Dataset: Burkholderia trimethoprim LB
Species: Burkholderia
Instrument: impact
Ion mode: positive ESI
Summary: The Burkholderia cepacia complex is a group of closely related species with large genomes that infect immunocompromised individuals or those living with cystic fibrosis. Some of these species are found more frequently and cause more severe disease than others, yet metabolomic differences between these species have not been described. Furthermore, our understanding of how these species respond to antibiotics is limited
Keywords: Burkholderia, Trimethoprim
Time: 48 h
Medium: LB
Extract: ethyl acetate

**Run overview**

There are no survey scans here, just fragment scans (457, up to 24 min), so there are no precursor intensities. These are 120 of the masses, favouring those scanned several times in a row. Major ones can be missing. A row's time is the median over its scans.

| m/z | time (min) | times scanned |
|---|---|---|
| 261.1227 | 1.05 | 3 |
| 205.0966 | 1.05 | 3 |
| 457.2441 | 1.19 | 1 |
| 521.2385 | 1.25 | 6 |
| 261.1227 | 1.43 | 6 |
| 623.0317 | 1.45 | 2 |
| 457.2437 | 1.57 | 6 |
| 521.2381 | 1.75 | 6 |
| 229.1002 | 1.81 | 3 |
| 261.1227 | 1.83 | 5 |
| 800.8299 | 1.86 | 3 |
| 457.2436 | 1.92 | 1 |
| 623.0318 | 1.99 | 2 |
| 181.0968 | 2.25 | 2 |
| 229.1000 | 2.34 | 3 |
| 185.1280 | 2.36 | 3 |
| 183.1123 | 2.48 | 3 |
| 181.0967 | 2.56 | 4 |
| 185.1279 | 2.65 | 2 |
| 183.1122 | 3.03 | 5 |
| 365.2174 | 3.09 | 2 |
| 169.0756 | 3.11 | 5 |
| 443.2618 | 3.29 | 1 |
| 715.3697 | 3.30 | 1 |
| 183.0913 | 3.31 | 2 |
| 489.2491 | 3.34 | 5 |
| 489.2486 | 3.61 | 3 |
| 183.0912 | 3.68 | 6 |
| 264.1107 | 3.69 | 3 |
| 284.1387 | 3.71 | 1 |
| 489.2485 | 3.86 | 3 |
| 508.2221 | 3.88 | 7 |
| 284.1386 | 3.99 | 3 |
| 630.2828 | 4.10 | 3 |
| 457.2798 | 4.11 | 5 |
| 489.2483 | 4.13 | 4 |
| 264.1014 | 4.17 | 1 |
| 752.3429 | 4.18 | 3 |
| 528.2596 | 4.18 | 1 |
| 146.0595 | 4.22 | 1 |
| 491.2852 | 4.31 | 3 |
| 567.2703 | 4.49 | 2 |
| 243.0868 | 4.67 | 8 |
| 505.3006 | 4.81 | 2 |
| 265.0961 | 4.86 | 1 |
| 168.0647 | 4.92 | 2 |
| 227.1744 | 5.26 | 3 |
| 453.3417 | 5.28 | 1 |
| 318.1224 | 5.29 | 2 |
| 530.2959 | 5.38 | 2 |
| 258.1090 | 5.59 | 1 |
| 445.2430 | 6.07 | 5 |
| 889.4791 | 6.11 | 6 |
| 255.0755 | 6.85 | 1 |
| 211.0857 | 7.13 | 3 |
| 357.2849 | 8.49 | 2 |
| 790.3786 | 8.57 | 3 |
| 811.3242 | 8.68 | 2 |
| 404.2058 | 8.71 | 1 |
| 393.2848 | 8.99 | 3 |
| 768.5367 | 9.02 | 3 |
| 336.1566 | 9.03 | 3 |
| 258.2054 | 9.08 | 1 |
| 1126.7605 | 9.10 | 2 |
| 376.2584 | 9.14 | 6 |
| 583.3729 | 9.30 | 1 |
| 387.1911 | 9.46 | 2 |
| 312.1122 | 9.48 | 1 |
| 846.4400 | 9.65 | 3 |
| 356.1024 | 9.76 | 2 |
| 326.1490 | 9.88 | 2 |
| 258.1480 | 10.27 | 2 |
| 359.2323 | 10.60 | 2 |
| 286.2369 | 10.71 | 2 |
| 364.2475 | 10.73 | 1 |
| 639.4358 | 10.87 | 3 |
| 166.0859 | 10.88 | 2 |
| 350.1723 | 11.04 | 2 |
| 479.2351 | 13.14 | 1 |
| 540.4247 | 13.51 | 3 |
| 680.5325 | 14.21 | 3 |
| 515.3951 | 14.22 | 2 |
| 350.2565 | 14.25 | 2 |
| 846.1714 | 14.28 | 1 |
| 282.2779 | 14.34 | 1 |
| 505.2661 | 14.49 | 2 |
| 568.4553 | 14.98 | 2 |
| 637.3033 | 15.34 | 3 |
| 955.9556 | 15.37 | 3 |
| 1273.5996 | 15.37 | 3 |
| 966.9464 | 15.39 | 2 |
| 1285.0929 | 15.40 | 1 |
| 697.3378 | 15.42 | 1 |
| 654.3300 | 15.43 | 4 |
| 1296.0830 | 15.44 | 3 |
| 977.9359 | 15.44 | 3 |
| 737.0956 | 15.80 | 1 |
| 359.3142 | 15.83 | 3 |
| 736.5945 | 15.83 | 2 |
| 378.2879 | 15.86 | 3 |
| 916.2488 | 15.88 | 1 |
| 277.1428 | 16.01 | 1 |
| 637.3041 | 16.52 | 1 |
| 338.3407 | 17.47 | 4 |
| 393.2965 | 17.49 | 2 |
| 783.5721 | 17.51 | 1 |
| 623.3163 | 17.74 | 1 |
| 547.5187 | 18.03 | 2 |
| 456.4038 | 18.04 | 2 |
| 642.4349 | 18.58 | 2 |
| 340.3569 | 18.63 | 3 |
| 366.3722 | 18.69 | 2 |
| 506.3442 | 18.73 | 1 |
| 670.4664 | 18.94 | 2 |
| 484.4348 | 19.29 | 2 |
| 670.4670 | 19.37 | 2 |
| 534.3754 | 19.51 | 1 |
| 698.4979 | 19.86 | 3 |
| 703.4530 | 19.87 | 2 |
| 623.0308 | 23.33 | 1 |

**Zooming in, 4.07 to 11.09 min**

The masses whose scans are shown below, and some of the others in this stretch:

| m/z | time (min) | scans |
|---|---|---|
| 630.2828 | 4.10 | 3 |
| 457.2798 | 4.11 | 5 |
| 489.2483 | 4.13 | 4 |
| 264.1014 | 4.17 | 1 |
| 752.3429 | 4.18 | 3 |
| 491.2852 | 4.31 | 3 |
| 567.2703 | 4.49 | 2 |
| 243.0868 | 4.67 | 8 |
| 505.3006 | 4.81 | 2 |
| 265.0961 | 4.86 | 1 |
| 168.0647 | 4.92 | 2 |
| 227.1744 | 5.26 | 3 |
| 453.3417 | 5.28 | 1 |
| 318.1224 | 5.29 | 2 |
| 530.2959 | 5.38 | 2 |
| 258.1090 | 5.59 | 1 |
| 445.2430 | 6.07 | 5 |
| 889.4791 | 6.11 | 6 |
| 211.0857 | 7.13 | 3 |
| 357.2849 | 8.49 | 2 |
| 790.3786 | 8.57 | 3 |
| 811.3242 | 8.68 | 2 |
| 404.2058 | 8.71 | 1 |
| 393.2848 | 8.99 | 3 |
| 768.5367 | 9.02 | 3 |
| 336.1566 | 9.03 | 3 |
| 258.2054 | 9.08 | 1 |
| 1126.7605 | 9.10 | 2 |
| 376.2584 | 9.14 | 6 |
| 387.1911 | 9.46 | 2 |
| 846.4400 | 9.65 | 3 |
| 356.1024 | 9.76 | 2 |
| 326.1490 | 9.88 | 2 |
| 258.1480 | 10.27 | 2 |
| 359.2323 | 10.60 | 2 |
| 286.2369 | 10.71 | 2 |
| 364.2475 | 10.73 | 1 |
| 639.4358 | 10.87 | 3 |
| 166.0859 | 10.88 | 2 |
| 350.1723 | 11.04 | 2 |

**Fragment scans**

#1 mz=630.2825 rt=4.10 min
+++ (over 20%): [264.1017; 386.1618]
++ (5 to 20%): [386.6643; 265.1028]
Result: Ranked ion formulas (unconfirmed): C32H44N3O8S+ 0.12. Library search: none.

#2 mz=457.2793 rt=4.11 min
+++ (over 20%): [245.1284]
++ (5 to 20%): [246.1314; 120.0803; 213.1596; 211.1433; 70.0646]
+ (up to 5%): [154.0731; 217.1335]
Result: Small ions: 120.0803 C8H10N+, 70.0646 C4H8N+. Ranked ion formulas (unconfirmed): C25H37N4O4+ 0.34. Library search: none.

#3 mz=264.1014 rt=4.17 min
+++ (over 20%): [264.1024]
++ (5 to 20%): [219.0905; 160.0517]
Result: Tentative composition C17H14NO2+. This scan alone may not settle the call.

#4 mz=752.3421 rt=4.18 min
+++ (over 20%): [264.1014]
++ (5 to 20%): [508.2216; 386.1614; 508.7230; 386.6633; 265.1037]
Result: Ranked ion formulas (unconfirmed): C39H55NNaO10S+ 0.16. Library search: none.

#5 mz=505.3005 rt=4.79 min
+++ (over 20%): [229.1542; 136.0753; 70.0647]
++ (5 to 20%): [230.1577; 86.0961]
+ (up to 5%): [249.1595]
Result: [M+H]+ of C26H40N4O6; a weak lead is CCC(C)C(NC(=O)C1CCCN1C(=O)C(NC(=O)C(N)Cc1ccc(O)cc1)C(C)CC)C(=O)O or something close to it.
Peak assignments:
- 70.0647: C4H8N+
- 86.0961: C5H12N+
- 136.0753: C8H10NO+
- 229.1542: C11H21N2O3+
- 249.1595: C14H21N2O2+

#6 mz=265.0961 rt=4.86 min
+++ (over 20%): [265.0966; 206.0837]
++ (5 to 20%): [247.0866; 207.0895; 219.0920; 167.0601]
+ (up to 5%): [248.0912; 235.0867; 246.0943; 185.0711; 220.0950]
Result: Likely Perlolyrine, OCc1ccc(-c2nccc3c2[nH]c2ccccc23)o1 (C16H12N2O2, [M+H]+).
Peak assignments:
- 167.0601: C11H7N2+ (piece *c1nccc2c1[nH]c1ccccc12)
- 185.0711: C11H9N2O+ (C5H4O lost)
- 206.0837: C14H10N2+•
- 219.0920: C15H11N2+ (CH2O2 lost)
- 235.0867: C15H11N2O+ (CH2O lost)
- 247.0866: C16H11N2O+ (H2O lost)
- 265.0966: C16H13N2O2+ (precursor)
Candidates for C16H12N2O2 [M+H]+, with the chance of each:
- Perlolyrine, OCc1ccc(-c2nccc3c2[nH]c2ccccc23)o1 0.74
- other 0.26

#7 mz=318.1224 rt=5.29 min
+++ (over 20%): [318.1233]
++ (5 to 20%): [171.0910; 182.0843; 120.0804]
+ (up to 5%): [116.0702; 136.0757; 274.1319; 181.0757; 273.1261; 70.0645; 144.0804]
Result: Tentative composition C19H16N3O2+.
Peak assignments:
- 70.0645: C4H8N+
- 120.0804: C8H10N+ (C11H6N2O2 lost)
- 136.0757: C8H10NO+ (C11H6N2O lost)
- 144.0804: C10H10N+ (C9H6N2O2 lost)
- 171.0910: C11H11N2+ (C8H5NO2 lost)
- 181.0757: C12H9N2+ (C7H7NO2 lost)
- 182.0843: C12H10N2+•
- 273.1261: C18H15N3+•
- 318.1233: C19H16N3O2+ (precursor)

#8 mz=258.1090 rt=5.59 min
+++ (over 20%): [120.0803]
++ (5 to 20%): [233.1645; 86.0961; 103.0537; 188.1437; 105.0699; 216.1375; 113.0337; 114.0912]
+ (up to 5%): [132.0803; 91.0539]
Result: [M+Na]+ of C13H17NO3; probably Phe-C4:0, CCCC(=O)NC(Cc1ccccc1)C(=O)O or a near isomer. Class: Carboxylic acids and derivatives. This ion alone may not settle the call.
Peak assignments:
- 86.0961: C5H12N+ (C8H5NaO3 lost)
- 91.0539: C7H7+ (C6H10NNaO3 lost)
- 103.0537: C8H7+ (C5H10NNaO3 lost)
- 105.0699: C8H9+ (C5H8NNaO3 lost)
- 114.0912: C6H12NO+ (C7H5NaO2 lost)
- 120.0803: C8H10N+ (C5H7NaO3 lost)
- 132.0803: C9H10N+ (C4H7NaO3 lost)

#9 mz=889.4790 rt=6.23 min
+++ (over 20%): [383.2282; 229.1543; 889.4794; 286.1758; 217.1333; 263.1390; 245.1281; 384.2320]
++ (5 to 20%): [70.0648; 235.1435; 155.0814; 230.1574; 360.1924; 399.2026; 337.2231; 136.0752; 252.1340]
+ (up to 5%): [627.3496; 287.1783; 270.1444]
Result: [M+H]+ of C46H64N8O10; a weak lead is CCC(C)C(NC(=O)C1CCCN1C(=O)CNC(=O)C1CCCN1C(=O)C(Cc1ccccc1)NC(=O)C1CCCN1C(=O)C(Cc1ccc(O)cc1)NC(=O)C(N)C(C)C)C(=O)O or something close to it.
Peak assignments:
- 70.0648: C4H8N+
- 136.0752: C8H10NO+
- 155.0814: C7H11N2O2+
- 217.1333: C13H17N2O+
- 229.1543: C11H21N2O3+
- 235.1435: C13H19N2O2+
- 245.1281: C14H17N2O2+
- 252.1340: C12H18N3O3+
- 263.1390: C14H19N2O3+
- 270.1444: C12H20N3O4+
- 337.2231: C17H29N4O3+
- 889.4794: C46H65N8O10+ (precursor)
Candidates for C46H64N8O10 [M+H]+, with the chance of each:
- CCC(C)C(NC(=O)C1CCCN1C(=O)CNC(=O)C1CCCN1C(=O)C(Cc1ccccc1)NC(=O)C1CCCN1C(=O)C(Cc1ccc(O)cc1)NC(=O)C(N)C(C)C)C(=O)O 0.38
- other 0.62

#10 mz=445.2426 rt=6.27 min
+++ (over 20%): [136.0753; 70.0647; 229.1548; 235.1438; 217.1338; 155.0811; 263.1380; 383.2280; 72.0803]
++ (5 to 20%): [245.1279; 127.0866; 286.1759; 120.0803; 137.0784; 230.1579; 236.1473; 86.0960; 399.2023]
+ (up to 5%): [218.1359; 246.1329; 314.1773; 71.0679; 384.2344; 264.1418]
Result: Small ions: 155.0811 C7H11N2O2+, 136.0753 C8H10NO+, 127.0866 C6H11N2O+, 120.0803 C8H10N+, 86.0960 C5H12N+, 72.0803 C4H10N+, 70.0647 C4H8N+. Ranked ion formulas (unconfirmed): C23H33N4O5+ 0.33. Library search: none.

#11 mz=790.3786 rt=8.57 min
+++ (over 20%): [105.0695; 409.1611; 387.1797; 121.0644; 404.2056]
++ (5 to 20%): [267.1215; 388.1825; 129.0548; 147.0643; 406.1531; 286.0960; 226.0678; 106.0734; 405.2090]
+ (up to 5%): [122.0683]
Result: Tentative composition C44H56NO12+. This ion alone may not settle the call.
Peak assignments:
- 105.0695: C8H9+
- 121.0644: C8H9O+
- 129.0548: C6H9O3+
- 147.0643: C6H11O4+
- 267.1215: C14H19O5+
- 387.1797: C22H27O6+
- 404.2056: C22H30NO6+

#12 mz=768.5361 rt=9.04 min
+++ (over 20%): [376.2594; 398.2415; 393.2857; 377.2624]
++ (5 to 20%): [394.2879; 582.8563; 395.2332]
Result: Tentatively CC(C)(C)C(=O)Nc1cc(NC(=O)C(C)(C)C)cc(NC(=O)C(C)(C)C)c1 (C21H33N3O3, [2M+NH4]+). This ion alone may not settle the call.
Peak assignments:
- 376.2594: C21H34N3O3+
- 393.2857: C21H37N4O3+
- 395.2332: C24H31N2O3+

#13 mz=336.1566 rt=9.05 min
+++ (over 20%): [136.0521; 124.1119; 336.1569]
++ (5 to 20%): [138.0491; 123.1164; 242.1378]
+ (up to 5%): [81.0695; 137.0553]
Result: Tentative composition C15H27ClNO5+.
Peak assignments:
- 81.0695: C6H9+
- 123.1164: C9H15+
- 124.1119: C8H14N+
- 136.0521: C5H11ClNO+
- 242.1378: C12H20NO4+ (C3H7ClO lost)
- 336.1569: C15H27ClNO5+ (precursor)
Candidates for C15H26ClNO5 [M+H]+, with the chance of each:
- CC1(C)CC(OC(=O)CCC(=O)O)CC(C)(C)N1OCCCl (in silico) 0.15
- other 0.85

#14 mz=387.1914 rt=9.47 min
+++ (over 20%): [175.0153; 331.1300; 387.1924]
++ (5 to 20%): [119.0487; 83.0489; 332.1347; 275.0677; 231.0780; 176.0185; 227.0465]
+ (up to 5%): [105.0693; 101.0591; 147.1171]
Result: Tentative composition C19H32O6P+.
Peak assignments:
- 83.0489: C5H7O+
- 101.0591: C5H9O2+
- 105.0693: C8H9+
- 119.0487: C8H7O+
- 147.1171: C11H15+
- 175.0153: C6H8O4P+
- 227.0465: C10H12O4P+ (C9H20O2 lost)
- 231.0780: C10H16O4P+ (C9H16O2 lost)
- 275.0677: C11H16O6P+ (C8H16 lost)
- 331.1300: C15H24O6P+ (C4H8 lost)
- 387.1924: C19H32O6P+ (precursor)
Candidates for C19H31O6P [M+H]+, with the chance of each:
- CC(C)(C)c1ccc(OP2(=O)OCC(CO)(CO)CO2)c(C(C)(C)C)c1 (in silico) 0.18
- other 0.82

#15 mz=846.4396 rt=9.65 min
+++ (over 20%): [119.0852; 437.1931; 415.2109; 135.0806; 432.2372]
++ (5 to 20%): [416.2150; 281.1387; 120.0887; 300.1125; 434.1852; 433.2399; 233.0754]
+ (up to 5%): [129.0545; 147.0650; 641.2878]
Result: Tentative composition C48H64NO12+. This ion alone may not settle the call.
Peak assignments:
- 119.0852: C9H11+
- 129.0545: C6H9O3+
- 135.0806: C9H11O+
- 147.0650: C6H11O4+
- 281.1387: C15H21O5+
- 415.2109: C24H31O6+
- 432.2372: C24H34NO6+

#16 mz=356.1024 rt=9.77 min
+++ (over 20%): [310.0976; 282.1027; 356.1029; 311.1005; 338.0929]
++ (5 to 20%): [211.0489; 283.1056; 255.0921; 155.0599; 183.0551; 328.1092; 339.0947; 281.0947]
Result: [M+H]+ of C21H13N3O3; a weak lead is Pityriacitrin B, O=C(O)c1cc2c([nH]c3ccccc32)c(C(=O)c2c[nH]c3ccccc23)n1 or something close to it.
Peak assignments:
- 155.0599: C10H7N2+
- 183.0551: C11H7N2O+ (C10H7NO2 lost)
- 211.0489: C12H7N2O2+ (C9H7NO lost)
- 255.0921: C18H11N2+ (C3H3NO3 lost)
- 282.1027: C19H12N3+ (C2H2O3 lost)
- 310.0976: C20H12N3O+ (CH2O2 lost)
- 338.0929: C21H12N3O2+ (H2O lost)
- 356.1029: C21H14N3O3+ (precursor)
Candidates for C21H13N3O3 [M+H]+, with the chance of each:
- Pityriacitrin B, O=C(O)c1cc2c([nH]c3ccccc32)c(C(=O)c2c[nH]c3ccccc23)n1 0.25
- O=C(O)c1cc2c([nH]c3ccccc32)c(=O)c(-c2c[nH]c3ccccc23)n1 0.10
- other 0.65

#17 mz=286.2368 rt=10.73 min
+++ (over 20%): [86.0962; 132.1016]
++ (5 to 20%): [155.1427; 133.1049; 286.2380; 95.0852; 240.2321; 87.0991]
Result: [M+H]+ of C16H31NO3; a weak lead is 2-(decanoylamino)hexanoic acid, CCCCCCCCCC(=O)NC(CCCC)C(=O)O or something close to it.
Peak assignments:
- 86.0962: C5H12N+
- 95.0852: C7H11+ (C9H21NO3 lost)
- 132.1016: C6H14NO2+ (C10H18O lost)
- 155.1427: C10H19O+ (C6H13NO2 lost)
- 240.2321: C15H30NO+ (CH2O2 lost)
- 286.2380: C16H32NO3+ (precursor)

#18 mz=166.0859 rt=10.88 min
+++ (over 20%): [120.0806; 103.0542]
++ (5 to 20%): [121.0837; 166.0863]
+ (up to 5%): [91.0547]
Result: [M+H]+ of C9H11NO2; probably Phenylalanine, NC(Cc1ccccc1)C(=O)O or a near isomer. Class: Carboxylic acids and derivatives.
Peak assignments:
- 91.0547: C7H7+ (C2H5NO2 lost)
- 103.0542: C8H7+ (CH5NO2 lost)
- 120.0806: C8H10N+ (CH2O2 lost)
- 166.0863: C9H12NO2+ (precursor)
Candidates for C9H11NO2 [M+H]+, with the chance of each:
- Phenylalanine, NC(Cc1ccccc1)C(=O)O 0.47
- other 0.53

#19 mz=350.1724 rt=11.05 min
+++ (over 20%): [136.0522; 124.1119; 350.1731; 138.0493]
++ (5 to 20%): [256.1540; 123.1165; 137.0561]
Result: Small ions: 124.1119 C8H14N+, 123.1165 C9H15+. Formula: undetermined. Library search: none.

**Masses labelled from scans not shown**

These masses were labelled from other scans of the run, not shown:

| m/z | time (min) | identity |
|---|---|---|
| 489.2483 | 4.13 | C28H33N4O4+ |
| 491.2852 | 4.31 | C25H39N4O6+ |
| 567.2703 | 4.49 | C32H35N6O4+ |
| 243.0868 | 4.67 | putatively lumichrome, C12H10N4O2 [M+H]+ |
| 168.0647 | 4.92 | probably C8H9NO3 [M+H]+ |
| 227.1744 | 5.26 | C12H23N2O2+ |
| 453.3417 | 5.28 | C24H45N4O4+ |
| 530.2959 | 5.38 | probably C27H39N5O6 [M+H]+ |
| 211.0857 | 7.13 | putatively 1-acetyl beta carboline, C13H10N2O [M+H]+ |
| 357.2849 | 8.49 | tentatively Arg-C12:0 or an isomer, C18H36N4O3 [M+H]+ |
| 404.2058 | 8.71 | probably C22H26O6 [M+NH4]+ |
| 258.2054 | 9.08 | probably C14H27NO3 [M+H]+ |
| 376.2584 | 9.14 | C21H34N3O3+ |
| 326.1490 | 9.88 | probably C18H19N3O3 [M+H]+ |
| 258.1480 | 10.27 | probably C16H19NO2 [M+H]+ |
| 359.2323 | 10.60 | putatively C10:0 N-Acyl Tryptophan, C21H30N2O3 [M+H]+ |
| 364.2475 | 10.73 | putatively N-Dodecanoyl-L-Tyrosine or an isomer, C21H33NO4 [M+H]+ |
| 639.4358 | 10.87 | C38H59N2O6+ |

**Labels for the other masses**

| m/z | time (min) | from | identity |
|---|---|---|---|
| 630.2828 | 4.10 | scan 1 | not assigned |
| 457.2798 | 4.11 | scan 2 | not assigned |
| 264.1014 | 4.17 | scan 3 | tentatively C17H14NO2+ |
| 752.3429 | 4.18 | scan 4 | not assigned |
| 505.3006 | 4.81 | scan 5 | tentatively CCC(C)C(NC(=O)C1CCCN1C(=O)C(NC(=O)C(N)Cc1ccc(O)cc1)C(C)CC)C(=O)O or an isomer, C26H40N4O6 [M+H]+ |
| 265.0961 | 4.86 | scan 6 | likely Perlolyrine, C16H12N2O2 [M+H]+ |
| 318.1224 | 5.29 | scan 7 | tentatively C19H16N3O2+ |
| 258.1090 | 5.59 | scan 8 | likely Phe-C4:0 or an isomer, C13H17NO3 [M+Na]+ |
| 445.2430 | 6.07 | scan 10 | not assigned |
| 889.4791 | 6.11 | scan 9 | tentatively CCC(C)C(NC(=O)C1CCCN1C(=O)CNC(=O)C1CCCN1C(=O)C(Cc1ccccc1)NC(=O)C1CCCN1C(=O)C(Cc1ccc(O)cc1)NC(=O)C(N)C(C)C)C(=O)O or an isomer, C46H64N8O10 [M+H]+ |
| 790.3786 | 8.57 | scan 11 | tentatively C44H56NO12+ |
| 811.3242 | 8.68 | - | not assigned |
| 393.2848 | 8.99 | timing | probably [M+NH4]+ of the molecule that gives 768.5367 (C21H33N3O3), usually a lab contaminant |
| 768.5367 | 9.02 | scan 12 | tentatively CC(C)(C)C(=O)Nc1cc(NC(=O)C(C)(C)C)cc(NC(=O)C(C)(C)C)c1, C21H33N3O3 [2M+NH4]+, usually a lab contaminant |
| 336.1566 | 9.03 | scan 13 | tentatively C15H27ClNO5+ |
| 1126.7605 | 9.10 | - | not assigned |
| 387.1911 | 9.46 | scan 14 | tentatively C19H32O6P+ |
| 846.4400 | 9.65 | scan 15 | tentatively C48H64NO12+ |
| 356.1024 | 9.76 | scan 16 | tentatively Pityriacitrin B or an isomer, C21H13N3O3 [M+H]+ |
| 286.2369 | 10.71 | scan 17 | tentatively 2-(decanoylamino)hexanoic acid or an isomer, C16H31NO3 [M+H]+ |
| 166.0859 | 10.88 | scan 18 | likely Phenylalanine or an isomer, C9H11NO2 [M+H]+ |
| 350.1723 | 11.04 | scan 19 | not assigned |

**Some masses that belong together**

- At 9.02 min, 2 masses probably come from one molecule, tentatively CC(C)(C)C(=O)Nc1cc(NC(=O)C(C)(C)C)cc(NC(=O)C(C)(C)C)c1 (C21H33N3O3), usually a lab contaminant: 768.5367 [2M+NH4]+ and 393.2848 [M+NH4]+.